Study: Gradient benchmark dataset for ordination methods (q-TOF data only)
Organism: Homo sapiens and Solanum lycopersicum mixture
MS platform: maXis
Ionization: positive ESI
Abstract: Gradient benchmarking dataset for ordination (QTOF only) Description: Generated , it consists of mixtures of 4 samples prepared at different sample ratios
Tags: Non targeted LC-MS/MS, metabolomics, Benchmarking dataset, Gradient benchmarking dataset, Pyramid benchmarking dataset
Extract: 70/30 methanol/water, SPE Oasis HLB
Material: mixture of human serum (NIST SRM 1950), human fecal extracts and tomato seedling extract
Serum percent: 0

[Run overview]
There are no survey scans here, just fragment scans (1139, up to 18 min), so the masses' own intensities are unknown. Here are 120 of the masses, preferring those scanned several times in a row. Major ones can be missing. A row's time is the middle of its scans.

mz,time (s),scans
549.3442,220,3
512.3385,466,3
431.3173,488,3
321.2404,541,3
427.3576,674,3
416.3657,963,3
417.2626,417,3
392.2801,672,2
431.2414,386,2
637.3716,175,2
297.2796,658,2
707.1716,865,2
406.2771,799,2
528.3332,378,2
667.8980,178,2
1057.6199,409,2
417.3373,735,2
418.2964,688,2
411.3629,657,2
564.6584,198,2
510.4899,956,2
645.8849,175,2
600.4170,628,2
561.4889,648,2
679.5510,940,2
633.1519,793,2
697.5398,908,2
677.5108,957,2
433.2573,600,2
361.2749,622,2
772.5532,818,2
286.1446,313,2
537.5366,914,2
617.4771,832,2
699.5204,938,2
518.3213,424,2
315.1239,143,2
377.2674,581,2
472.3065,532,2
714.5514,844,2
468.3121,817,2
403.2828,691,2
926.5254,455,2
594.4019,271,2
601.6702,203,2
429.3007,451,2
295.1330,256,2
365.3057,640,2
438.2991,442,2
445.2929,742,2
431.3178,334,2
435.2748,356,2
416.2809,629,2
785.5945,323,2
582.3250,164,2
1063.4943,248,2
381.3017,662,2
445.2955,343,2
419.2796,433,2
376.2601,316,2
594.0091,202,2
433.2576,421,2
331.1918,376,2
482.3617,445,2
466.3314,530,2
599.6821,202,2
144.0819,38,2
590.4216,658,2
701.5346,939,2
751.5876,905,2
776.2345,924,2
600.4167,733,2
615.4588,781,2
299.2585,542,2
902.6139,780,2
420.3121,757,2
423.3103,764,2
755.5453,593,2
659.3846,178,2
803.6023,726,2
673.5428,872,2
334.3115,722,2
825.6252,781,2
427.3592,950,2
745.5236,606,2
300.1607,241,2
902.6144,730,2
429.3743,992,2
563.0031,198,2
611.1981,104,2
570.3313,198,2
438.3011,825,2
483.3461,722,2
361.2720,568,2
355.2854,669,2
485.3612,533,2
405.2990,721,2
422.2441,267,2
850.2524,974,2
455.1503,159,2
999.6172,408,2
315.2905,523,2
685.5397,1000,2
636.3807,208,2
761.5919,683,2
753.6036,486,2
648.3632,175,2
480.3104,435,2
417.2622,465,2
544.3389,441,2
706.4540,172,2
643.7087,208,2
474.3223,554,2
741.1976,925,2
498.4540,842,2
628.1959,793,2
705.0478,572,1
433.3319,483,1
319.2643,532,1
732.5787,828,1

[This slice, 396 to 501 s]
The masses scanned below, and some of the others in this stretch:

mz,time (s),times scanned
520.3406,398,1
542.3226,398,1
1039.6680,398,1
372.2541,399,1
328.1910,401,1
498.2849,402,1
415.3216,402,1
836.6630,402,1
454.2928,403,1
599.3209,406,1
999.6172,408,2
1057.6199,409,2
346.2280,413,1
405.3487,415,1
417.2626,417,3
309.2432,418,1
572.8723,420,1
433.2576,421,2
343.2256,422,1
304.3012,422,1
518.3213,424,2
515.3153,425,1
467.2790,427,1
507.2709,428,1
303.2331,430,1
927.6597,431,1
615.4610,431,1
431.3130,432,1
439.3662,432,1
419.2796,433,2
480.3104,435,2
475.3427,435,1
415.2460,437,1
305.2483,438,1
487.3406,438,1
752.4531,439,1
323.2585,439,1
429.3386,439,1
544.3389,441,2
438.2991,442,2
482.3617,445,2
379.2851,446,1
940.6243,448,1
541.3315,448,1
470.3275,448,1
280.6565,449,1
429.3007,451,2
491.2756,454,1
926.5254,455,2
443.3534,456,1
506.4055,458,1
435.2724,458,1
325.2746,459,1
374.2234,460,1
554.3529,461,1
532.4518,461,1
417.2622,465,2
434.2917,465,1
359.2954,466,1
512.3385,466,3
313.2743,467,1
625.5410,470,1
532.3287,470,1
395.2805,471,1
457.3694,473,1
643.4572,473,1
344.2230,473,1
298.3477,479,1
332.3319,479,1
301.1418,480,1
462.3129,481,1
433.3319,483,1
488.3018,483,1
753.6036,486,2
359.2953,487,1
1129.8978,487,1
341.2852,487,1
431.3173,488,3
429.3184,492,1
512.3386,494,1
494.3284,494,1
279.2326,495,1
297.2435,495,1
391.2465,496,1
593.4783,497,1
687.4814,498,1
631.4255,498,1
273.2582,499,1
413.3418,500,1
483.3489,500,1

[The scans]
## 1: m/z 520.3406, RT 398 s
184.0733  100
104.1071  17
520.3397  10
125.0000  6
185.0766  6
Peaks explained: 184.0733 C5H15NO4P+, 125.0000 C2H6O4P+, 104.1071 C5H14NO+. [M+H]+ of LPC 18:2, C26H50NO7P (rule-based lipid annotation).

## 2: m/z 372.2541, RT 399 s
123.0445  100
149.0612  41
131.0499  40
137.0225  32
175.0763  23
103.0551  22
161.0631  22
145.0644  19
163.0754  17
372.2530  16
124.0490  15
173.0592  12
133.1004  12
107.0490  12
Assigned product ions: 175.0763 C11H11O2+, 131.0499 C9H7O+, 123.0445 C7H7O2+. The ion is C23H34NO3+.

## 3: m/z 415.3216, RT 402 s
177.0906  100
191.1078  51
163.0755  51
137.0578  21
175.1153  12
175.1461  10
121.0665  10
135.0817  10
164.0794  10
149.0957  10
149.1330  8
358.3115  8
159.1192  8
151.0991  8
Assigned product ions: 191.1078 C12H15O2+, 177.0906 C11H13O2+, 163.0755 C10H11O2+, 149.0957 C10H13O+. The ion is C27H43O3+.

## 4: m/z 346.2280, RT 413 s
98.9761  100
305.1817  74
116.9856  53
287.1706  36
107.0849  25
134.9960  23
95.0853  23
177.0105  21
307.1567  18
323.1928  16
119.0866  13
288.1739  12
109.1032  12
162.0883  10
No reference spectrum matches. Formula: undetermined. Small ions: 107.0849 C8H11+, 95.0853 C7H11+.

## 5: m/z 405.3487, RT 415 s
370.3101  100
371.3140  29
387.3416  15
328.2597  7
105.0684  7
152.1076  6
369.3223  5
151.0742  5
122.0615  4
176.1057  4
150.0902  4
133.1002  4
Assigned product ions: 370.3101 C25H40NO+, 152.1076 C9H14NO+. The ion is C25H45N2O2+.

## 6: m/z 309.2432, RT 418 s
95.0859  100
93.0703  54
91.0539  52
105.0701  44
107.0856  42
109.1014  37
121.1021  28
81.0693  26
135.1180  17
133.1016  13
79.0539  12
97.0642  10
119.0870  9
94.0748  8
Peaks explained: 109.1014 C8H13+, 107.0856 C8H11+, 105.0701 C8H9+, 95.0859 C7H11+, 93.0703 C7H9+, 91.0539 C7H7+. The ion is C19H33O3+.

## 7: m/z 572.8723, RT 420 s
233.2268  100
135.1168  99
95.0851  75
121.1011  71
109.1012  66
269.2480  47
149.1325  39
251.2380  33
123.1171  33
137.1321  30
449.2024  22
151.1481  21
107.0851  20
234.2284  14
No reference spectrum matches. Formula: undetermined. Small ions: 149.1325 C11H17+, 135.1168 C10H15+, 121.1011 C9H13+, 109.1012 C8H13+, 95.0851 C7H11+.

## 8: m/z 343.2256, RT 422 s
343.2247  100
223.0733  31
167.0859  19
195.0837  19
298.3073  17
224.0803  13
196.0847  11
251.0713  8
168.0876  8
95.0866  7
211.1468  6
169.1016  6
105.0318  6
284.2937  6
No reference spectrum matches. Formula: undetermined. Small ions: 169.1016 C13H13+.

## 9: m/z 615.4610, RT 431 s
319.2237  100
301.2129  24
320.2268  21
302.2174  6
Assigned product ions: 319.2237 C18H32NaO3+, 301.2129 C18H30NaO2+. The ion is C36H64NaO6+. Class: Fatty Acyls.

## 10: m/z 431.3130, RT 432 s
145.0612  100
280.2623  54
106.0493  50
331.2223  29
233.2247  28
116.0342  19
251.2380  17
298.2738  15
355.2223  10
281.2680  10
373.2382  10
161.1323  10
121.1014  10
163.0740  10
Assigned ions: 331.2223 C16H31N2O5+, 298.2738 C18H36NO2+, 251.2380 C17H31O+, 145.0612 C5H9N2O3+, 116.0342 C4H6NO3+, 106.0493 C3H8NO3+. C22H43N2O6+; most likely C22H42N2O6 as [M+H]+. No structure assigned. Class: Carboxylic acids and derivatives.

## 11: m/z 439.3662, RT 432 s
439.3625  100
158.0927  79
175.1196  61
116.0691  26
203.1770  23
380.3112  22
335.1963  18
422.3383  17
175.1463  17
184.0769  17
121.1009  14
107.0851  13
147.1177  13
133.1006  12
Assigned product ions: 422.3383 C24H44N3O3+, 175.1196 C6H15N4O2+, 158.0927 C6H12N3O2+, 121.1009 C9H13+. Probably FA 18:1 amide of arginine, C24H46N4O3, as [M+H]+.

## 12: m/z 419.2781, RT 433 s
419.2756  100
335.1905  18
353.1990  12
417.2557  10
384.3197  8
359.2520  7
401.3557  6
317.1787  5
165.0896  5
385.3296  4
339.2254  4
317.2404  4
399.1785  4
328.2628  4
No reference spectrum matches. Formula: undetermined.

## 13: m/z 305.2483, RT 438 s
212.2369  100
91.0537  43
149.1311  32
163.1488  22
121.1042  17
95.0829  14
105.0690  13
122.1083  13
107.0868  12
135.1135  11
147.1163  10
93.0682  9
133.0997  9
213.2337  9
Peaks explained: 163.1488 C12H19+, 91.0537 C7H7+. The ion is C20H33O2+.

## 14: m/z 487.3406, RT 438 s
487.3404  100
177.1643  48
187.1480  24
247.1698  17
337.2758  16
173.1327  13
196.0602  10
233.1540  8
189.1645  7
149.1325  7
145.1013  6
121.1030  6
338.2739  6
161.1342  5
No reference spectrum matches. Formula: undetermined. Small ions: 173.1327 C13H17+, 149.1325 C11H17+, 145.1013 C11H13+.

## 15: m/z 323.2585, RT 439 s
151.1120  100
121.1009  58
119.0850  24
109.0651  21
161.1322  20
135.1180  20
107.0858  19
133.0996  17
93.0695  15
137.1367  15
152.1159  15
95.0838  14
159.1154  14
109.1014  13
Peaks explained: 151.1120 C10H15O+, 121.1009 C9H13+, 119.0850 C9H11+. The ion is C20H35O3+.

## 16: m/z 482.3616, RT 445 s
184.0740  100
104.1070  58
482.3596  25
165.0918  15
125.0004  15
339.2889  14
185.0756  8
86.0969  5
Fragment formulas: 184.0740 C5H15NO4P+, 104.1070 C5H14NO+. Tentative: LPC O-16:0 (C24H52NO6P, [M+H]+). Compound class: ether lysophosphatidylcholine.

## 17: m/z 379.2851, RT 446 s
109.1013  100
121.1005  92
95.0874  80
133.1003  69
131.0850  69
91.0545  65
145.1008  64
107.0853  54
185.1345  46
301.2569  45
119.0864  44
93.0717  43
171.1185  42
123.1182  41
Fragment formulas: 131.0850 C10H11+, 121.1005 C9H13+, 109.1013 C8H13+. The ion is C23H39O4+.

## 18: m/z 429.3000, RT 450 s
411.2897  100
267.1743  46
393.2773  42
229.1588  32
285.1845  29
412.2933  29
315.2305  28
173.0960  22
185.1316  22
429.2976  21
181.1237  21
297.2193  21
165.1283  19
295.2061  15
Peaks explained: 411.2897 C27H39O3+, 267.1743 C19H23O+. C27H41O4+; most likely C27H40O4 as [M+H]+. No structure assigned.

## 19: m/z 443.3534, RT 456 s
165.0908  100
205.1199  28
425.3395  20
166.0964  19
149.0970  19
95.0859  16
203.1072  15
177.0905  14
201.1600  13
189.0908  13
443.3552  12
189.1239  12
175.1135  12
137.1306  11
Fragment formulas: 203.1072 C13H15O2+, 189.0908 C12H13O2+, 177.0905 C11H13O2+, 165.0908 C10H13O2+, 149.0970 C10H13O+, 95.0859 C7H11+. The ion is C29H47O3+. Class: Prenol lipids.
Ranked candidates:
  13'-carboxy-alpha-tocopherol, Cc1c(C)c2c(c(C)c1O)CCC(C)(CCCC(C)CCCC(C)CCCC(C)C(=O)O)O2 as [M+H-H2O]+: 10%
  CC(C)=CCCC(C)=CCCC(C)=CCCC(C)(O)CCc1c(C)c(O)c(C)c(C)c1O as [M+H]+: 6%
  none of these: 84%

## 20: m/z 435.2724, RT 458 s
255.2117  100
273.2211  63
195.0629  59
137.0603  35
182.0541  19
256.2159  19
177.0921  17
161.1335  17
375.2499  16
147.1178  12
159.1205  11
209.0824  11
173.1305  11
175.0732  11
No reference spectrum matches. Formula: undetermined. Mass differences fit C2H4O2 to 375.2499. Small ions: 137.0603 C8H9O2+.

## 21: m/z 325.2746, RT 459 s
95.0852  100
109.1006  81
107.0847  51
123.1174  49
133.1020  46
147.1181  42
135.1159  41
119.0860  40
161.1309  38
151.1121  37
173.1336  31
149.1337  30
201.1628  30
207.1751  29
Assigned product ions: 133.1020 C10H13+, 123.1174 C9H15+, 119.0860 C9H11+, 109.1006 C8H13+, 107.0847 C8H11+, 95.0852 C7H11+. The ion is C20H37O3+.

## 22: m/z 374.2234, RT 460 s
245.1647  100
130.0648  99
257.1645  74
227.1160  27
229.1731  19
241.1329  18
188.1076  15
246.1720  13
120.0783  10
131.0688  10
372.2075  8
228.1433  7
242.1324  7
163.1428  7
Peaks explained: 257.1645 C16H21N2O+, 245.1647 C15H21N2O+, 241.1329 C15H17N2O+, 130.0648 C9H8N+. C24H28N3O+; most likely C24H27N3O as [M+H]+. No structure assigned. Class: Indoles and derivatives.

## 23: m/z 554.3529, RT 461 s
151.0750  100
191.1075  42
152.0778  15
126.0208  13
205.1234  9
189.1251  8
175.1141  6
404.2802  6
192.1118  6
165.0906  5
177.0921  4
The ion is C30H52NO6S+. Class: Prenol lipids. This scan alone may not settle the call.

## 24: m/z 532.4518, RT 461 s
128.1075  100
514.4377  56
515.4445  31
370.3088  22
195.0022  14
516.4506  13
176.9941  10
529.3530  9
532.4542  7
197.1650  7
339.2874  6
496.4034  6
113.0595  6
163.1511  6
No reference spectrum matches. Formula candidates: C30H63NO4P+, score 0.12. Small ions: 128.1075 C7H14NO+.

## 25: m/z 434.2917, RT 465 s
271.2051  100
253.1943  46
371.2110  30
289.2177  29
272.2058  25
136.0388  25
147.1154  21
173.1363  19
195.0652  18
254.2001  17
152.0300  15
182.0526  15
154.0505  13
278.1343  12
Peaks explained: 289.2177 C19H29O2+, 271.2051 C19H27O+, 253.1943 C19H25+. The ion is C25H40NO5+.

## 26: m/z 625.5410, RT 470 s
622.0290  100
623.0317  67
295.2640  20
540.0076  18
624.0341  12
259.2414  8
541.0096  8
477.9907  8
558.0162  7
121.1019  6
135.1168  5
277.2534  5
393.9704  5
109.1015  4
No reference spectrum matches. Formula: undetermined. Small ions: 135.1168 C10H15+, 121.1019 C9H13+.

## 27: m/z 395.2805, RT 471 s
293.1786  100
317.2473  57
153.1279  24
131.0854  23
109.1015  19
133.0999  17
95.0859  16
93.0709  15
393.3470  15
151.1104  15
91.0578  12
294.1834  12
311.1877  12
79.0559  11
Assigned ions: 317.2473 C21H33O2+, 153.1279 C10H17O+. Ion formula probably C23H39O5+.

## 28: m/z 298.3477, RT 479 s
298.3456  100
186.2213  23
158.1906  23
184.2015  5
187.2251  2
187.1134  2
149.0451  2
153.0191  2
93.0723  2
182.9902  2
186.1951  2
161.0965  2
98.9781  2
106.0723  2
Assigned product ions: 186.2213 C12H28N+, 158.1906 C10H24N+. The ion is C20H44N+. Class: Organonitrogen compounds.

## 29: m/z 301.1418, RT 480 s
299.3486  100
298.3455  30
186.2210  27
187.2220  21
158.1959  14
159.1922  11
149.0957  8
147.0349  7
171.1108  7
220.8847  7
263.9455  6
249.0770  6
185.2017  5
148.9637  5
The ion is C16H22NaO4+. Another ion of the same compound would help confirm this. Much of the strong signal is not assigned to this ion.

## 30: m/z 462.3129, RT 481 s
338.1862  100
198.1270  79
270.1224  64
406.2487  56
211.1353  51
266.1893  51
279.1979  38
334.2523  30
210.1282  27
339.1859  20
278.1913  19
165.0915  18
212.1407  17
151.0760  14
Fragment formulas: 406.2487 C25H32N3O2+, 338.1862 C20H24N3O2+, 334.2523 C24H32N+, 198.1270 C14H16N+. [M+H]+ of echinulin (C29H39N3O2); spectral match. C=CC(C)(C)c1[nH]c2c(CC=C(C)C)cc(CC=C(C)C)cc2c1CC1NC(=O)C(C)NC1=O. Belongs to Organic acids and derivatives / Carboxylic acids and derivatives.

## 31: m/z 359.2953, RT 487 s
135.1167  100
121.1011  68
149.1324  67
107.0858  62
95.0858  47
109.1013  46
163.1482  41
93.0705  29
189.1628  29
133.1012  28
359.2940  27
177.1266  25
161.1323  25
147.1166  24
Assigned product ions: 149.1324 C11H17+, 135.1167 C10H15+, 121.1011 C9H13+. The ion is C24H39O2+. Class: Steroids and steroid derivatives.

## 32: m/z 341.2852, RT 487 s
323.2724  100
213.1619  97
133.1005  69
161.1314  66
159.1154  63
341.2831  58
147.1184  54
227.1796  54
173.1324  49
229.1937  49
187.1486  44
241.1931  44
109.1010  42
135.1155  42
Assigned ions: 323.2724 C24H35+, 133.1005 C10H13+. The ion is C24H37O+.
Ranked candidates for C24H40O3 [M+H-2H2O]+:
  CC(CCC=O)C1CCC2C3C(O)CC4CCCCC4(C)C3CC(O)C12C: 6%
  CC(CCCO)C1CCC2C3CCC4CC(O)CCC4(C)C3CC(=O)C12C: 4%
  none of these: 90%

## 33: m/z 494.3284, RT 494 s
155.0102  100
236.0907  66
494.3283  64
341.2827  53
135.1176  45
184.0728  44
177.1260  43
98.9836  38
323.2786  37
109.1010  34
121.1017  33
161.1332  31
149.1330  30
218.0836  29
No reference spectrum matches. Formula: undetermined. Small ions: 161.1332 C12H17+, 149.1330 C11H17+, 135.1176 C10H15+, 121.1017 C9H13+, 109.1010 C8H13+.

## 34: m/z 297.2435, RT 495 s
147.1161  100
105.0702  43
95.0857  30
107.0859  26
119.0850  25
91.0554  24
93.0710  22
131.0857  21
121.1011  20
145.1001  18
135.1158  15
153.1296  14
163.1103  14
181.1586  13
The ion is C18H33O3+. Another ion of the same compound would help confirm this.

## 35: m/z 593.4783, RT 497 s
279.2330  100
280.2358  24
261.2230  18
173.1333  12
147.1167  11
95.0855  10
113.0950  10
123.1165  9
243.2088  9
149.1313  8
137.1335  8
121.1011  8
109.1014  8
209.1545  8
Assigned product ions: 279.2330 C18H31O2+, 173.1333 C13H17+. The ion is C36H65O6+. Class: Fatty Acyls.

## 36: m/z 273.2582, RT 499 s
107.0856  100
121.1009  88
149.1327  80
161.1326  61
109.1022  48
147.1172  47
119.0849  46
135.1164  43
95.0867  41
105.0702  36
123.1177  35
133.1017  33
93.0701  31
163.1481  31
Assigned product ions: 121.1009 C9H13+, 107.0856 C8H11+. The ion is C20H33+.

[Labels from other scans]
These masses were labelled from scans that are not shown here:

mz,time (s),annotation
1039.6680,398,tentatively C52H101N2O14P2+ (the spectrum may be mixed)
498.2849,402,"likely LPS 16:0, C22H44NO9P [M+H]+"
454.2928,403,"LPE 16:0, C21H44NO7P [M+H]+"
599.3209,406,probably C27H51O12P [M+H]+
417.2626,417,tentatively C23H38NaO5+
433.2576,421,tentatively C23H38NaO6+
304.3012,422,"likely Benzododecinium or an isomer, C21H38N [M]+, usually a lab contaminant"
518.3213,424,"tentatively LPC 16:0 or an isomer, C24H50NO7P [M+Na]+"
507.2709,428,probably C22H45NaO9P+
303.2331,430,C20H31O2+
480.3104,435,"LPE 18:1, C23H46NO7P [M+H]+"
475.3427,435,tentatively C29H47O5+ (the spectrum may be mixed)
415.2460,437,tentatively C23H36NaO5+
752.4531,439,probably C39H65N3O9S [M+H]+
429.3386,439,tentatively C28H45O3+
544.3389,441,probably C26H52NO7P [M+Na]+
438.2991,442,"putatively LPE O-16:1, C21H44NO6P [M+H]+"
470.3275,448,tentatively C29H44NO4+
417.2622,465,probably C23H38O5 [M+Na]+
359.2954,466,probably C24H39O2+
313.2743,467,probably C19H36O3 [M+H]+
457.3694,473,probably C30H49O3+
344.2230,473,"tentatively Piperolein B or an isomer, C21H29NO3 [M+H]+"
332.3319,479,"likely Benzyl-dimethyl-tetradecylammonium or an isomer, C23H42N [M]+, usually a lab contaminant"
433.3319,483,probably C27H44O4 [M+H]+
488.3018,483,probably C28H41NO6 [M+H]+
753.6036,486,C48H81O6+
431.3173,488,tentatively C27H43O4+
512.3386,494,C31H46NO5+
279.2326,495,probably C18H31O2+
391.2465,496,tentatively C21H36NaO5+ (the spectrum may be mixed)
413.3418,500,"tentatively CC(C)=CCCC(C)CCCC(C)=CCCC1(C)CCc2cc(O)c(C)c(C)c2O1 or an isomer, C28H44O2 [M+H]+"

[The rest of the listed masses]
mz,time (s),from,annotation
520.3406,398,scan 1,"LPC 18:2, C26H50NO7P [M+H]+"
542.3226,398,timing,probably [M+Na]+ of the molecule that gives 520.3406 (LPC 18:2)
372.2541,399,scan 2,C23H34NO3+
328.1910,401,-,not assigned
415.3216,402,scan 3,C27H43O3+
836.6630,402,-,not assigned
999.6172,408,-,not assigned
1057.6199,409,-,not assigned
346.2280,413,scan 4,not assigned
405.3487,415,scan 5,C25H45N2O2+
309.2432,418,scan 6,C19H33O3+
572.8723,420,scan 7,not assigned
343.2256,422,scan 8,not assigned
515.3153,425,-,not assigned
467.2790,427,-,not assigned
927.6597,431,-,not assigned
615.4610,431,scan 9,C36H64NaO6+
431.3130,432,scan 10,probably C22H42N2O6 [M+H]+
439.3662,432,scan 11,"likely FA 18:1 amide of arginine, C24H46N4O3 [M+H]+"
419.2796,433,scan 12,not assigned
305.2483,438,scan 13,probably C20H33O2+
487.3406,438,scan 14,not assigned
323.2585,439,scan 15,C20H35O3+
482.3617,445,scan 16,"tentatively LPC O-16:0 or an isomer, C24H52NO6P [M+H]+"
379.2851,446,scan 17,probably C23H39O4+
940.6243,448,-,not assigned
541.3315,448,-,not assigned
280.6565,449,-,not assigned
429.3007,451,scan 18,probably C27H40O4 [M+H]+
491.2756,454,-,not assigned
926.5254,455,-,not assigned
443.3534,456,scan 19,C29H47O3+
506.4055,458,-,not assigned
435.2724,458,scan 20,not assigned
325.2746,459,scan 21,C20H37O3+
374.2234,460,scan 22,probably C24H27N3O [M+H]+
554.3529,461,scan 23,probably C30H52NO6S+
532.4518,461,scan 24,not assigned
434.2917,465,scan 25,C25H40NO5+
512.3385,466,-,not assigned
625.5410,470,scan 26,not assigned
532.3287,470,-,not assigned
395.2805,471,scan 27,tentatively C23H39O5+
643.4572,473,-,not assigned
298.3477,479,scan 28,C20H44N+
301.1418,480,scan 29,probably C16H22NaO4+ (the spectrum may be mixed)
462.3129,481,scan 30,"putatively echinulin, C29H39N3O2 [M+H]+"
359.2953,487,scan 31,C24H39O2+
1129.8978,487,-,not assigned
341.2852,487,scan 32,C24H37O+
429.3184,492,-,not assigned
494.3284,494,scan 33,not assigned
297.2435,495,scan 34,probably C18H33O3+
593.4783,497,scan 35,C36H65O6+
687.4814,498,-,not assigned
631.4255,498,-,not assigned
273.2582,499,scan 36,C20H33+
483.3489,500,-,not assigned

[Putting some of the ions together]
- At 398 s, 2 masses probably come from one molecule, LPC 18:2 (C26H50NO7P): 520.3406 [M+H]+ and 542.3226 [M+Na]+.